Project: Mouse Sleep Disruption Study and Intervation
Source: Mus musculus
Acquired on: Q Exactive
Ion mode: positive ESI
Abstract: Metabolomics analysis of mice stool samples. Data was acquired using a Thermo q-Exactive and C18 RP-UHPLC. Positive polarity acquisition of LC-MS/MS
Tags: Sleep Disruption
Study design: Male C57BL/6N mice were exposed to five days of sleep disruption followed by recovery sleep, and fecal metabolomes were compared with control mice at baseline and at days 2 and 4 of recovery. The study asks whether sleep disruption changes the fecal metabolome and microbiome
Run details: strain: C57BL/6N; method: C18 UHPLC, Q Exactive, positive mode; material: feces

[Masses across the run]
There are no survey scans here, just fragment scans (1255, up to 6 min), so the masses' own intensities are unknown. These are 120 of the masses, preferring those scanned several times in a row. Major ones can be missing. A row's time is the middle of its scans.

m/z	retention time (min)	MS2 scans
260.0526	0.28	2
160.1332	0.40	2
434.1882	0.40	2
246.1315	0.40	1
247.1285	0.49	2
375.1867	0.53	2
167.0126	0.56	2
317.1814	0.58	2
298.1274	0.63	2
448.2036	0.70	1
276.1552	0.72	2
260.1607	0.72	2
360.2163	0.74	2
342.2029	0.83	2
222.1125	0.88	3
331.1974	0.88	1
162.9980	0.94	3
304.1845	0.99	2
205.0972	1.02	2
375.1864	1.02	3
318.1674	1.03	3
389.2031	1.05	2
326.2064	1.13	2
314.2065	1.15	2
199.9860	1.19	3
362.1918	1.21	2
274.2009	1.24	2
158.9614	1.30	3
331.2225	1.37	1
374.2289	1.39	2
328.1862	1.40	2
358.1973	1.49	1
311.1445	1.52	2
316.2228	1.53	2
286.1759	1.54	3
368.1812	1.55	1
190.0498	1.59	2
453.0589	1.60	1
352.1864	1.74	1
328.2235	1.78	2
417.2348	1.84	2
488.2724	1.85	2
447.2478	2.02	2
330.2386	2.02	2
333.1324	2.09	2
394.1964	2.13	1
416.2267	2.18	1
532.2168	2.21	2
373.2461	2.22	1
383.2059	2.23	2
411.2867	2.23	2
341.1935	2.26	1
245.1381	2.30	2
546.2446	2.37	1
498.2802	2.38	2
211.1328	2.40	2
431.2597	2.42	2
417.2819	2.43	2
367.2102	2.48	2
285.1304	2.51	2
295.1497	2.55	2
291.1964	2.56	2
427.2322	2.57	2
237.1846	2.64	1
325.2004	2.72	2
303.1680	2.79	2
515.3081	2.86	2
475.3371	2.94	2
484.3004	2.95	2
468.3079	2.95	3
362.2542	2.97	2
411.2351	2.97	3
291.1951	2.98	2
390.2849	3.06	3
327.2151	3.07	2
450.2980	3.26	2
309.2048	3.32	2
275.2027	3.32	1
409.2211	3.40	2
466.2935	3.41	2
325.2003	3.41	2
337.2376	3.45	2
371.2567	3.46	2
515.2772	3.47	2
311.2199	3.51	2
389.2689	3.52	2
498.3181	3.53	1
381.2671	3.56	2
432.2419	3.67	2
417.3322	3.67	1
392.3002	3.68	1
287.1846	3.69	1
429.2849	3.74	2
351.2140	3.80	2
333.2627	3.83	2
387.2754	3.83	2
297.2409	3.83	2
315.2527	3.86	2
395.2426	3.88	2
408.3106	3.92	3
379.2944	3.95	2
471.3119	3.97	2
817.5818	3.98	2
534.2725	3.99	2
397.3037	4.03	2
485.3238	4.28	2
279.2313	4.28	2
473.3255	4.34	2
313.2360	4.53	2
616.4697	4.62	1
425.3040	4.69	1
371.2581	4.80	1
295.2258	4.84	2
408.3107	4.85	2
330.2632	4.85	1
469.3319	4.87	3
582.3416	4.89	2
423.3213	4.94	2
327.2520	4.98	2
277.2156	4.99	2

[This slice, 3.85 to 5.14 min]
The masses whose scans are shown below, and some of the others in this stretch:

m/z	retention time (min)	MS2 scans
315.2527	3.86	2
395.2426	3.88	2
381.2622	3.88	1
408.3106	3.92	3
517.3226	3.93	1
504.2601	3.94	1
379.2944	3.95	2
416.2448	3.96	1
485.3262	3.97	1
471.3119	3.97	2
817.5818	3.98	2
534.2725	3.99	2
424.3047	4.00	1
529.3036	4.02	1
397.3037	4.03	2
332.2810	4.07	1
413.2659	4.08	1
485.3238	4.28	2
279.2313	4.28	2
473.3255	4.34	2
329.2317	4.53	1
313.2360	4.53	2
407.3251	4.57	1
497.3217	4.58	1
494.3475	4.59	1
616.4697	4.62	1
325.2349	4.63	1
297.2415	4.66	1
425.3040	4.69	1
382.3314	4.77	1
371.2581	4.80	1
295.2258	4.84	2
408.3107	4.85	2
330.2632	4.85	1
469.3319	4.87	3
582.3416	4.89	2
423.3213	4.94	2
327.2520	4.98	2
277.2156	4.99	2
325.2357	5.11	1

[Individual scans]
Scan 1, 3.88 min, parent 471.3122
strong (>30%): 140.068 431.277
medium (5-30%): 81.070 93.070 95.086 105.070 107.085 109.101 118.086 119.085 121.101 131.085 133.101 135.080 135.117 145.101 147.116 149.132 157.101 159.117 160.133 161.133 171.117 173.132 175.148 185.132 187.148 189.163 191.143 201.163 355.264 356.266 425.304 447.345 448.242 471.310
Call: Ion C29H43O5+, likely [M+H]+ of C29H42O5; structure open. (p = 0.73).
Peaks:
- 471.310: C29H43O5+ precursor
- 431.277: C26H39O5+
- 425.304: C28H41O3+
- 355.264: C24H35O2+
- 201.163: C15H21+
- 191.143: C13H19O+
- 189.163: C14H21+
- 187.148: C14H19+
- 185.132: C14H17+
- 175.148: C13H19+
- 173.132: C13H17+
- 171.117: C13H15+
- 161.133: C12H17+
- 159.117: C12H15+
- 157.101: C12H13+
- 149.132: C11H17+
- 147.116: C11H15+
- 145.101: C11H13+
- 135.117: C10H15+
- 135.080: C9H11O+
- 133.101: C10H13+
- 131.085: C10H11+
- 119.085: C9H11+
- 109.101: C8H13+
- 107.085: C8H11+
- 105.070: C8H9+
- 95.086: C7H11+
- 93.070: C7H9+
- 81.070: C6H9+

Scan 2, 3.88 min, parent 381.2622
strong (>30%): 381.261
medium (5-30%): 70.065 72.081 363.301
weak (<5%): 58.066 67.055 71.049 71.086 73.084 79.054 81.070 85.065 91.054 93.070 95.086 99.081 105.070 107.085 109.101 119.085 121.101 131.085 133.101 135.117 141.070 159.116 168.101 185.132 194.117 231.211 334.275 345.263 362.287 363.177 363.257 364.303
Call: Low-mass fragments fit 159.116 C12H15+, 135.117 C10H15+, 133.101 C10H13+, 131.085 C10H11+, 119.085 C9H11+, 109.101 C8H13+, 107.085 C8H11+, 105.070 C8H9+, 95.086 C7H11+, 93.070 C7H9+, 81.070 C6H9+, 79.054 C6H7+, 72.081 C4H10N+, 70.065 C4H8N+, 67.055 C5H7+, 58.066 C3H8N+. No formula scored well. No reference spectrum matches.

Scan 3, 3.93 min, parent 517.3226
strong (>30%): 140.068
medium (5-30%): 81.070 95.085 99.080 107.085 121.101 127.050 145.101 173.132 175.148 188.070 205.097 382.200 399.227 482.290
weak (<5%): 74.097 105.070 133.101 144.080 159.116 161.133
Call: Low-mass fragments fit 173.132 C13H17+, 145.101 C11H13+, 127.050 C5H7N2O2+, 107.085 C8H11+, 95.085 C7H11+, 81.070 C6H9+. No formula scored well. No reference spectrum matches.

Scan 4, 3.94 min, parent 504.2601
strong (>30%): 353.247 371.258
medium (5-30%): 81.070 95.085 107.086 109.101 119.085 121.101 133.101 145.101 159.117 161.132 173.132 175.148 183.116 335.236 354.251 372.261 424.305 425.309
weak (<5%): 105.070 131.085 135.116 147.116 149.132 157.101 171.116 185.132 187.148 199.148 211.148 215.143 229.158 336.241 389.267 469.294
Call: The ion is C24H42NO8S+.

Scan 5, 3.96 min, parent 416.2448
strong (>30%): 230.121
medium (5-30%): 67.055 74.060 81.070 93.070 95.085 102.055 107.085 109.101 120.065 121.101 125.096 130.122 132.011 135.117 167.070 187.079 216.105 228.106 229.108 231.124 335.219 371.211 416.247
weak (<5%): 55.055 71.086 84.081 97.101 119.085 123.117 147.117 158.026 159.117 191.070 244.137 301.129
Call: Ion formula probably C21H38NO5S+. This scan alone may not settle the call. (p = 0.68).
Peaks:
- 416.247: C21H38NO5S+ precursor
- 371.211: C19H33NO4S+•
- 244.137: C12H22NO2S+
- 230.121: C11H20NO2S+
- 229.108: C11H17O5+
- 228.106: C11H18NO2S+
- 216.105: C10H18NO2S+
- 187.079: C9H15O2S+
- 167.070: C9H11O3+
- 159.117: C12H15+
- 147.117: C11H15+
- 135.117: C10H15+
- 132.011: C4H6NO2S+
- 130.122: C7H16NO+
- 125.096: C8H13O+
- 120.065: C4H10NO3+
- 109.101: C8H13+
- 107.085: C8H11+
- 102.055: C4H8NO2+
- 95.085: C7H11+
- 93.070: C7H9+
- 84.081: C5H10N+
- 81.070: C6H9+
- 74.060: C3H8NO+
- 71.086: C5H11+
- 67.055: C5H7+

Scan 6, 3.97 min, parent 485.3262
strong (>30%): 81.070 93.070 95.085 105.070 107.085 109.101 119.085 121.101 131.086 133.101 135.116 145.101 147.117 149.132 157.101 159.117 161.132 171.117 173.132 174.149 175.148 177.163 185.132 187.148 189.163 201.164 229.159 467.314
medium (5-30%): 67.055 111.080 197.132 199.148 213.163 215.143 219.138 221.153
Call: Ion C30H45O5+, likely [M+H]+ of C30H44O5; structure open. (p = 0.84).
Peaks:
- 467.314: C30H43O4+
- 229.159: C16H21O+
- 221.153: C14H21O2+
- 219.138: C14H19O2+
- 215.143: C15H19O+
- 213.163: C16H21+
- 201.164: C15H21+
- 199.148: C15H19+
- 197.132: C15H17+
- 189.163: C14H21+
- 187.148: C14H19+
- 185.132: C14H17+
- 177.163: C13H21+
- 175.148: C13H19+
- 173.132: C13H17+
- 171.117: C13H15+
- 161.132: C12H17+
- 159.117: C12H15+
- 157.101: C12H13+
- 149.132: C11H17+
- 147.117: C11H15+
- 145.101: C11H13+
- 135.116: C10H15+
- 133.101: C10H13+
- 131.086: C10H11+
- 119.085: C9H11+
- 111.080: C7H11O+
- 109.101: C8H13+
- 107.085: C8H11+
- 105.070: C8H9+
- 95.085: C7H11+
- 93.070: C7H9+
- 81.070: C6H9+
- 67.055: C5H7+

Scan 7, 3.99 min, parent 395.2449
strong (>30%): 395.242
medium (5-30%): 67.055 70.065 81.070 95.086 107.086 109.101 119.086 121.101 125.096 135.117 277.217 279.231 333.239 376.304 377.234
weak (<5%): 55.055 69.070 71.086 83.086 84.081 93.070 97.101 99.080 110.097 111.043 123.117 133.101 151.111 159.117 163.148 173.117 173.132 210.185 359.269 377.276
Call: Losses from the precursor: H2O to 377.234, HCl to 359.269. Low-mass fragments fit 173.132 C13H17+, 163.148 C12H19+, 159.117 C12H15+, 135.117 C10H15+, 133.101 C10H13+, 123.117 C9H15+, 119.086 C9H11+, 110.097 C7H12N+, 109.101 C8H13+, 107.086 C8H11+, 97.101 C7H13+, 95.086 C7H11+, 93.070 C7H9+, 84.081 C5H10N+, 83.086 C6H11+, 81.070 C6H9+, 71.086 C5H11+, 70.065 C4H8N+, 69.070 C5H9+, 67.055 C5H7+, 55.055 C4H7+. No formula scored well. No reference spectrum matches.

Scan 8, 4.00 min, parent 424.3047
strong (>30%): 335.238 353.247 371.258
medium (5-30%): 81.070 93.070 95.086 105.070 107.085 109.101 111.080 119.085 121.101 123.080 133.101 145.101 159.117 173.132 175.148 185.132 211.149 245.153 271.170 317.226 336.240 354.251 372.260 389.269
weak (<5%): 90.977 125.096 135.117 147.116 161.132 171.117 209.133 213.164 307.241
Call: Likely CC(CCC(=O)O)C1CCC2C3C(=O)C(O)C4CC(O)CCC4(C)C3CCC12C or a close isomer (C24H38O5, [M+NH4]+). (p = 0.72). Class: Steroids and steroid derivatives.
Peaks:
- 389.269: C24H37O4+
- 371.258: C24H35O3+
- 353.247: C24H33O2+
- 335.238: C24H31O+
- 307.241: C23H31+
- 213.164: C16H21+
- 211.149: C16H19+
- 209.133: C16H17+
- 185.132: C14H17+
- 175.148: C13H19+
- 173.132: C13H17+
- 171.117: C13H15+
- 161.132: C12H17+
- 159.117: C12H15+
- 147.116: C11H15+
- 145.101: C11H13+
- 135.117: C10H15+
- 133.101: C10H13+
- 125.096: C8H13O+
- 123.080: C8H11O+
- 119.085: C9H11+
- 111.080: C7H11O+
- 109.101: C8H13+
- 107.085: C8H11+
- 105.070: C8H9+
- 95.086: C7H11+
- 93.070: C7H9+
- 81.070: C6H9+
Structure candidates for C24H38O5 [M+NH4]+, most likely first:
- 0.14 CC(CCC(=O)O)C1CCC2C3C(=O)C(O)C4CC(O)CCC4(C)C3CCC12C
- 0.86 other

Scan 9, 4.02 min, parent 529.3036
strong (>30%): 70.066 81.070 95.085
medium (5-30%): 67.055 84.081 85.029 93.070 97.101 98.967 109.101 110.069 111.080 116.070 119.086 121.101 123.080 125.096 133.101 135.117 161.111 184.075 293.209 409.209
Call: Low-mass fragments fit 135.117 C10H15+, 133.101 C10H13+, 119.086 C9H11+, 116.070 C5H10NO2+, 109.101 C8H13+, 97.101 C7H13+, 95.085 C7H11+, 93.070 C7H9+, 85.029 C4H5O2+, 84.081 C5H10N+, 81.070 C6H9+, 70.066 C4H8N+, 67.055 C5H7+. No formula scored well. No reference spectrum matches.

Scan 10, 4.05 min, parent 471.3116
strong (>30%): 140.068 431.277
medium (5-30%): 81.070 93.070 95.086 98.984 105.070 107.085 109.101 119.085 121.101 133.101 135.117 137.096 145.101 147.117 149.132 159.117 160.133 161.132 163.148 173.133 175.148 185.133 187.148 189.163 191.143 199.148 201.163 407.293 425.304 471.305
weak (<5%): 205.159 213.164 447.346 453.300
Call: Ion C29H43O5+, likely [M+H]+ of C29H42O5; structure open. (p = 0.75).
Peaks:
- 471.305: C29H43O5+ precursor
- 453.300: C29H41O4+
- 431.277: C26H39O5+
- 425.304: C28H41O3+
- 407.293: C28H39O2+
- 213.164: C16H21+
- 205.159: C14H21O+
- 201.163: C15H21+
- 199.148: C15H19+
- 191.143: C13H19O+
- 189.163: C14H21+
- 187.148: C14H19+
- 185.133: C14H17+
- 175.148: C13H19+
- 173.133: C13H17+
- 163.148: C12H19+
- 161.132: C12H17+
- 159.117: C12H15+
- 149.132: C11H17+
- 147.117: C11H15+
- 145.101: C11H13+
- 137.096: C9H13O+
- 135.117: C10H15+
- 133.101: C10H13+
- 119.085: C9H11+
- 109.101: C8H13+
- 107.085: C8H11+
- 105.070: C8H9+
- 95.086: C7H11+
- 93.070: C7H9+
- 81.070: C6H9+

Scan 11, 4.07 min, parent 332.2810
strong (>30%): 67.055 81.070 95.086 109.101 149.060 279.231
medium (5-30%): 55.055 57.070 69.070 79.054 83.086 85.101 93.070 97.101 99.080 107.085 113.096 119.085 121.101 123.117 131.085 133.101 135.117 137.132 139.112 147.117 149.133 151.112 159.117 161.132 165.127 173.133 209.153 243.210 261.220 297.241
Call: Ion C18H38NO4+, likely [M+NH4]+ of C18H34O4; structure open. (p = 0.95).
Peaks:
- 297.241: C18H33O3+
- 279.231: C18H31O2+
- 261.220: C18H29O+
- 243.210: C18H27+
- 173.133: C13H17+
- 165.127: C11H17O+
- 161.132: C12H17+
- 159.117: C12H15+
- 151.112: C10H15O+
- 149.133: C11H17+
- 147.117: C11H15+
- 139.112: C9H15O+
- 137.132: C10H17+
- 135.117: C10H15+
- 133.101: C10H13+
- 131.085: C10H11+
- 123.117: C9H15+
- 119.085: C9H11+
- 113.096: C7H13O+
- 109.101: C8H13+
- 107.085: C8H11+
- 99.080: C6H11O+
- 97.101: C7H13+
- 95.086: C7H11+
- 93.070: C7H9+
- 85.101: C6H13+
- 83.086: C6H11+
- 81.070: C6H9+
- 79.054: C6H7+
- 69.070: C5H9+
- 67.055: C5H7+
- 57.070: C4H9+
- 55.055: C4H7+

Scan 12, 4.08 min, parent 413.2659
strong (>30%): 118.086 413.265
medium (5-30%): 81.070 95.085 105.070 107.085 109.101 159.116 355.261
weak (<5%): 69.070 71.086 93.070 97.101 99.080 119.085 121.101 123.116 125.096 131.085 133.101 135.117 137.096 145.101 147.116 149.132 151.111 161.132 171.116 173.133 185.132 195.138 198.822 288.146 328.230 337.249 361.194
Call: Ion C24H38NaO4+, likely [M+Na]+ of C24H38O4; structure open. This scan alone may not settle the call. (p = 0.86).
Peaks:
- 413.265: C24H38NaO4+ precursor
- 337.249: C22H34NaO+
- 195.138: C12H19O2+
- 185.132: C14H17+
- 173.133: C13H17+
- 171.116: C13H15+
- 161.132: C12H17+
- 159.116: C12H15+
- 151.111: C10H15O+
- 149.132: C11H17+
- 147.116: C11H15+
- 145.101: C11H13+
- 137.096: C9H13O+
- 135.117: C10H15+
- 133.101: C10H13+
- 131.085: C10H11+
- 125.096: C8H13O+
- 123.116: C9H15+
- 119.085: C9H11+
- 109.101: C8H13+
- 107.085: C8H11+
- 105.070: C8H9+
- 99.080: C6H11O+
- 97.101: C7H13+
- 95.085: C7H11+
- 93.070: C7H9+
- 81.070: C6H9+
- 71.086: C5H11+
- 69.070: C5H9+
Structure candidates for C24H38O4 [M+Na]+, most likely first:
- 0.11 3a,7k-chenodeoxy-cholic-acid, CC(CCC(=O)O)C1CCC2C3C(=O)CC4CC(O)CCC4(C)C3CCC12C
- 0.05 CC(CCC(=O)O)C1CCC2C3CC(=O)C4CC(O)CCC4(C)C3CCC12C
- 0.84 other

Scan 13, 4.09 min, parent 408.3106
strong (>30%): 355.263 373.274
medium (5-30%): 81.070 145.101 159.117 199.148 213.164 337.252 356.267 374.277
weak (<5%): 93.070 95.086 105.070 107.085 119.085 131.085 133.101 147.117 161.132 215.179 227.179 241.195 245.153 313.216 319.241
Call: Tentatively 7alpha-hydroxy-3-oxo-5beta-cholan-24-oate, CC(CCC(=O)O)C1CCC2C3C(O)CC4CC(=O)CCC4(C)C3CCC12C or a related isomer (C24H38O4, [M+NH4]+). (p = 0.69).
Peaks:
- 373.274: C24H37O3+
- 355.263: C24H35O2+
- 337.252: C24H33O+
- 319.241: C24H31+
- 213.164: C16H21+
- 199.148: C15H19+
- 159.117: C12H15+
- 145.101: C11H13+
- 119.085: C9H11+
- 107.085: C8H11+
- 95.086: C7H11+
- 81.070: C6H9+

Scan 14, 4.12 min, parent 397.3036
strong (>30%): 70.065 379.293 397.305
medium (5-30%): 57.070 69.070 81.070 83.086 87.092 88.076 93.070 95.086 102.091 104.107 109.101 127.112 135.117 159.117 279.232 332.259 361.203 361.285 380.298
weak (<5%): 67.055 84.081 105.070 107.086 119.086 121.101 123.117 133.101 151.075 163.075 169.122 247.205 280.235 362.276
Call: Ion formula probably C22H41N2O4+. (p = 0.73).
Peaks:
- 397.305: C22H41N2O4+ precursor
- 361.285: C22H37N2O2+
- 332.259: C21H34NO2+
- 279.232: C18H31O2+
- 247.205: C17H27O+
- 169.122: C10H17O2+
- 163.075: C10H11O2+
- 159.117: C12H15+
- 151.075: C9H11O2+
- 135.117: C10H15+
- 133.101: C10H13+
- 127.112: C8H15O+
- 123.117: C9H15+
- 119.086: C9H11+
- 109.101: C8H13+
- 107.086: C8H11+
- 105.070: C8H9+
- 104.107: C5H14NO+
- 102.091: C5H12NO+
- 95.086: C7H11+
- 93.070: C7H9+
- 88.076: C4H10NO+
- 87.092: C4H11N2+
- 84.081: C5H10N+
- 83.086: C6H11+
- 81.070: C6H9+
- 70.065: C4H8N+
- 69.070: C5H9+
- 67.055: C5H7+
- 57.070: C4H9+

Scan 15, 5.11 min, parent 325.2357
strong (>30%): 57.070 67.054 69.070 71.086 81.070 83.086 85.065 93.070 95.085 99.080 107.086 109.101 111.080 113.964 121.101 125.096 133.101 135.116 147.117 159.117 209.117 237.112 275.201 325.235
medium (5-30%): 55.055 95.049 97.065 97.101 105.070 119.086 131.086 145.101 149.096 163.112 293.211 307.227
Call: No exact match. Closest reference: FA 18:2;O ([M+H-H2O]+ 279.2319), shifted by +46.0055 (+CH2O2). Ion formula C19H33O4+. The scaffold is a hypothesis.
Peaks:
- 325.235: C19H33O4+ precursor
- 307.227: C19H31O3+
- 209.117: C12H17O3+
- 163.112: C11H15O+
- 159.117: C12H15+
- 149.096: C10H13O+
- 147.117: C11H15+
- 145.101: C11H13+
- 135.116: C10H15+
- 133.101: C10H13+
- 131.086: C10H11+
- 119.086: C9H11+
- 111.080: C7H11O+
- 109.101: C8H13+
- 107.086: C8H11+
- 105.070: C8H9+
- 99.080: C6H11O+
- 97.101: C7H13+
- 97.065: C6H9O+
- 95.085: C7H11+
- 93.070: C7H9+
- 85.065: C5H9O+
- 83.086: C6H11+
- 81.070: C6H9+
- 71.086: C5H11+
- 69.070: C5H9+
- 67.054: C5H7+
- 57.070: C4H9+
- 55.055: C4H7+

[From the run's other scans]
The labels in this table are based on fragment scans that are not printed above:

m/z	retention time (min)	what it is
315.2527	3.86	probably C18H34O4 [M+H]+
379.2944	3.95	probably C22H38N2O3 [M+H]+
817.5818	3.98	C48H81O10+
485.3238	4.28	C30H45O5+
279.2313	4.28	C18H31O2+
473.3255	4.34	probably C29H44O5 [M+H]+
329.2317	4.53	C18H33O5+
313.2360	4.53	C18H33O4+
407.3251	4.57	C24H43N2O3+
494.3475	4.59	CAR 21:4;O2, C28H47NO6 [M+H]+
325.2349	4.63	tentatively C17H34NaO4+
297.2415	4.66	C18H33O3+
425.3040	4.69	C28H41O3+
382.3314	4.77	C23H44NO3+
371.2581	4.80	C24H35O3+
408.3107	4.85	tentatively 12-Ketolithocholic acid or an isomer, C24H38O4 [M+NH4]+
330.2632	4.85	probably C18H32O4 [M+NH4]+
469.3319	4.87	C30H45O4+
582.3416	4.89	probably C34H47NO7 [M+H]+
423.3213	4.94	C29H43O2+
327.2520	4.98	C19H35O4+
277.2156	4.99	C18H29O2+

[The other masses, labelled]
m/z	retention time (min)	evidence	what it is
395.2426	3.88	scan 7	unknown
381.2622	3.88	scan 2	unknown
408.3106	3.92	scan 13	tentatively 7alpha-hydroxy-3-oxo-5beta-cholan-24-oate or an isomer, C24H38O4 [M+NH4]+
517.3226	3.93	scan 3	unknown
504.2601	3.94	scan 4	probably C24H42NO8S+
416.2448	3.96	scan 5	tentatively C21H38NO5S+
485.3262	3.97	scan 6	probably C30H44O5 [M+H]+
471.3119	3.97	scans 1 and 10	probably C29H42O5 [M+H]+
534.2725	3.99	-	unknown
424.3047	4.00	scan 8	likely CC(CCC(=O)O)C1CCC2C3C(=O)C(O)C4CC(O)CCC4(C)C3CCC12C or an isomer, C24H38O5 [M+NH4]+
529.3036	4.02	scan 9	unknown
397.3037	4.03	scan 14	tentatively C22H41N2O4+
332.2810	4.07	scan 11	probably C18H34O4 [M+NH4]+
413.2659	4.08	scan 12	probably C24H38O4 [M+Na]+
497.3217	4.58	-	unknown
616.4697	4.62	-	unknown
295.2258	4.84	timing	probably [M+H-H2O]+ of the molecule that gives 330.2632 (C18H32O4)
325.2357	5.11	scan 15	C19H33O4+

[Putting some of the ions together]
- At 4.85 min, 2 masses probably come from one molecule, C18H32O4: 330.2632 [M+NH4]+ and 295.2258 [M+H-H2O]+.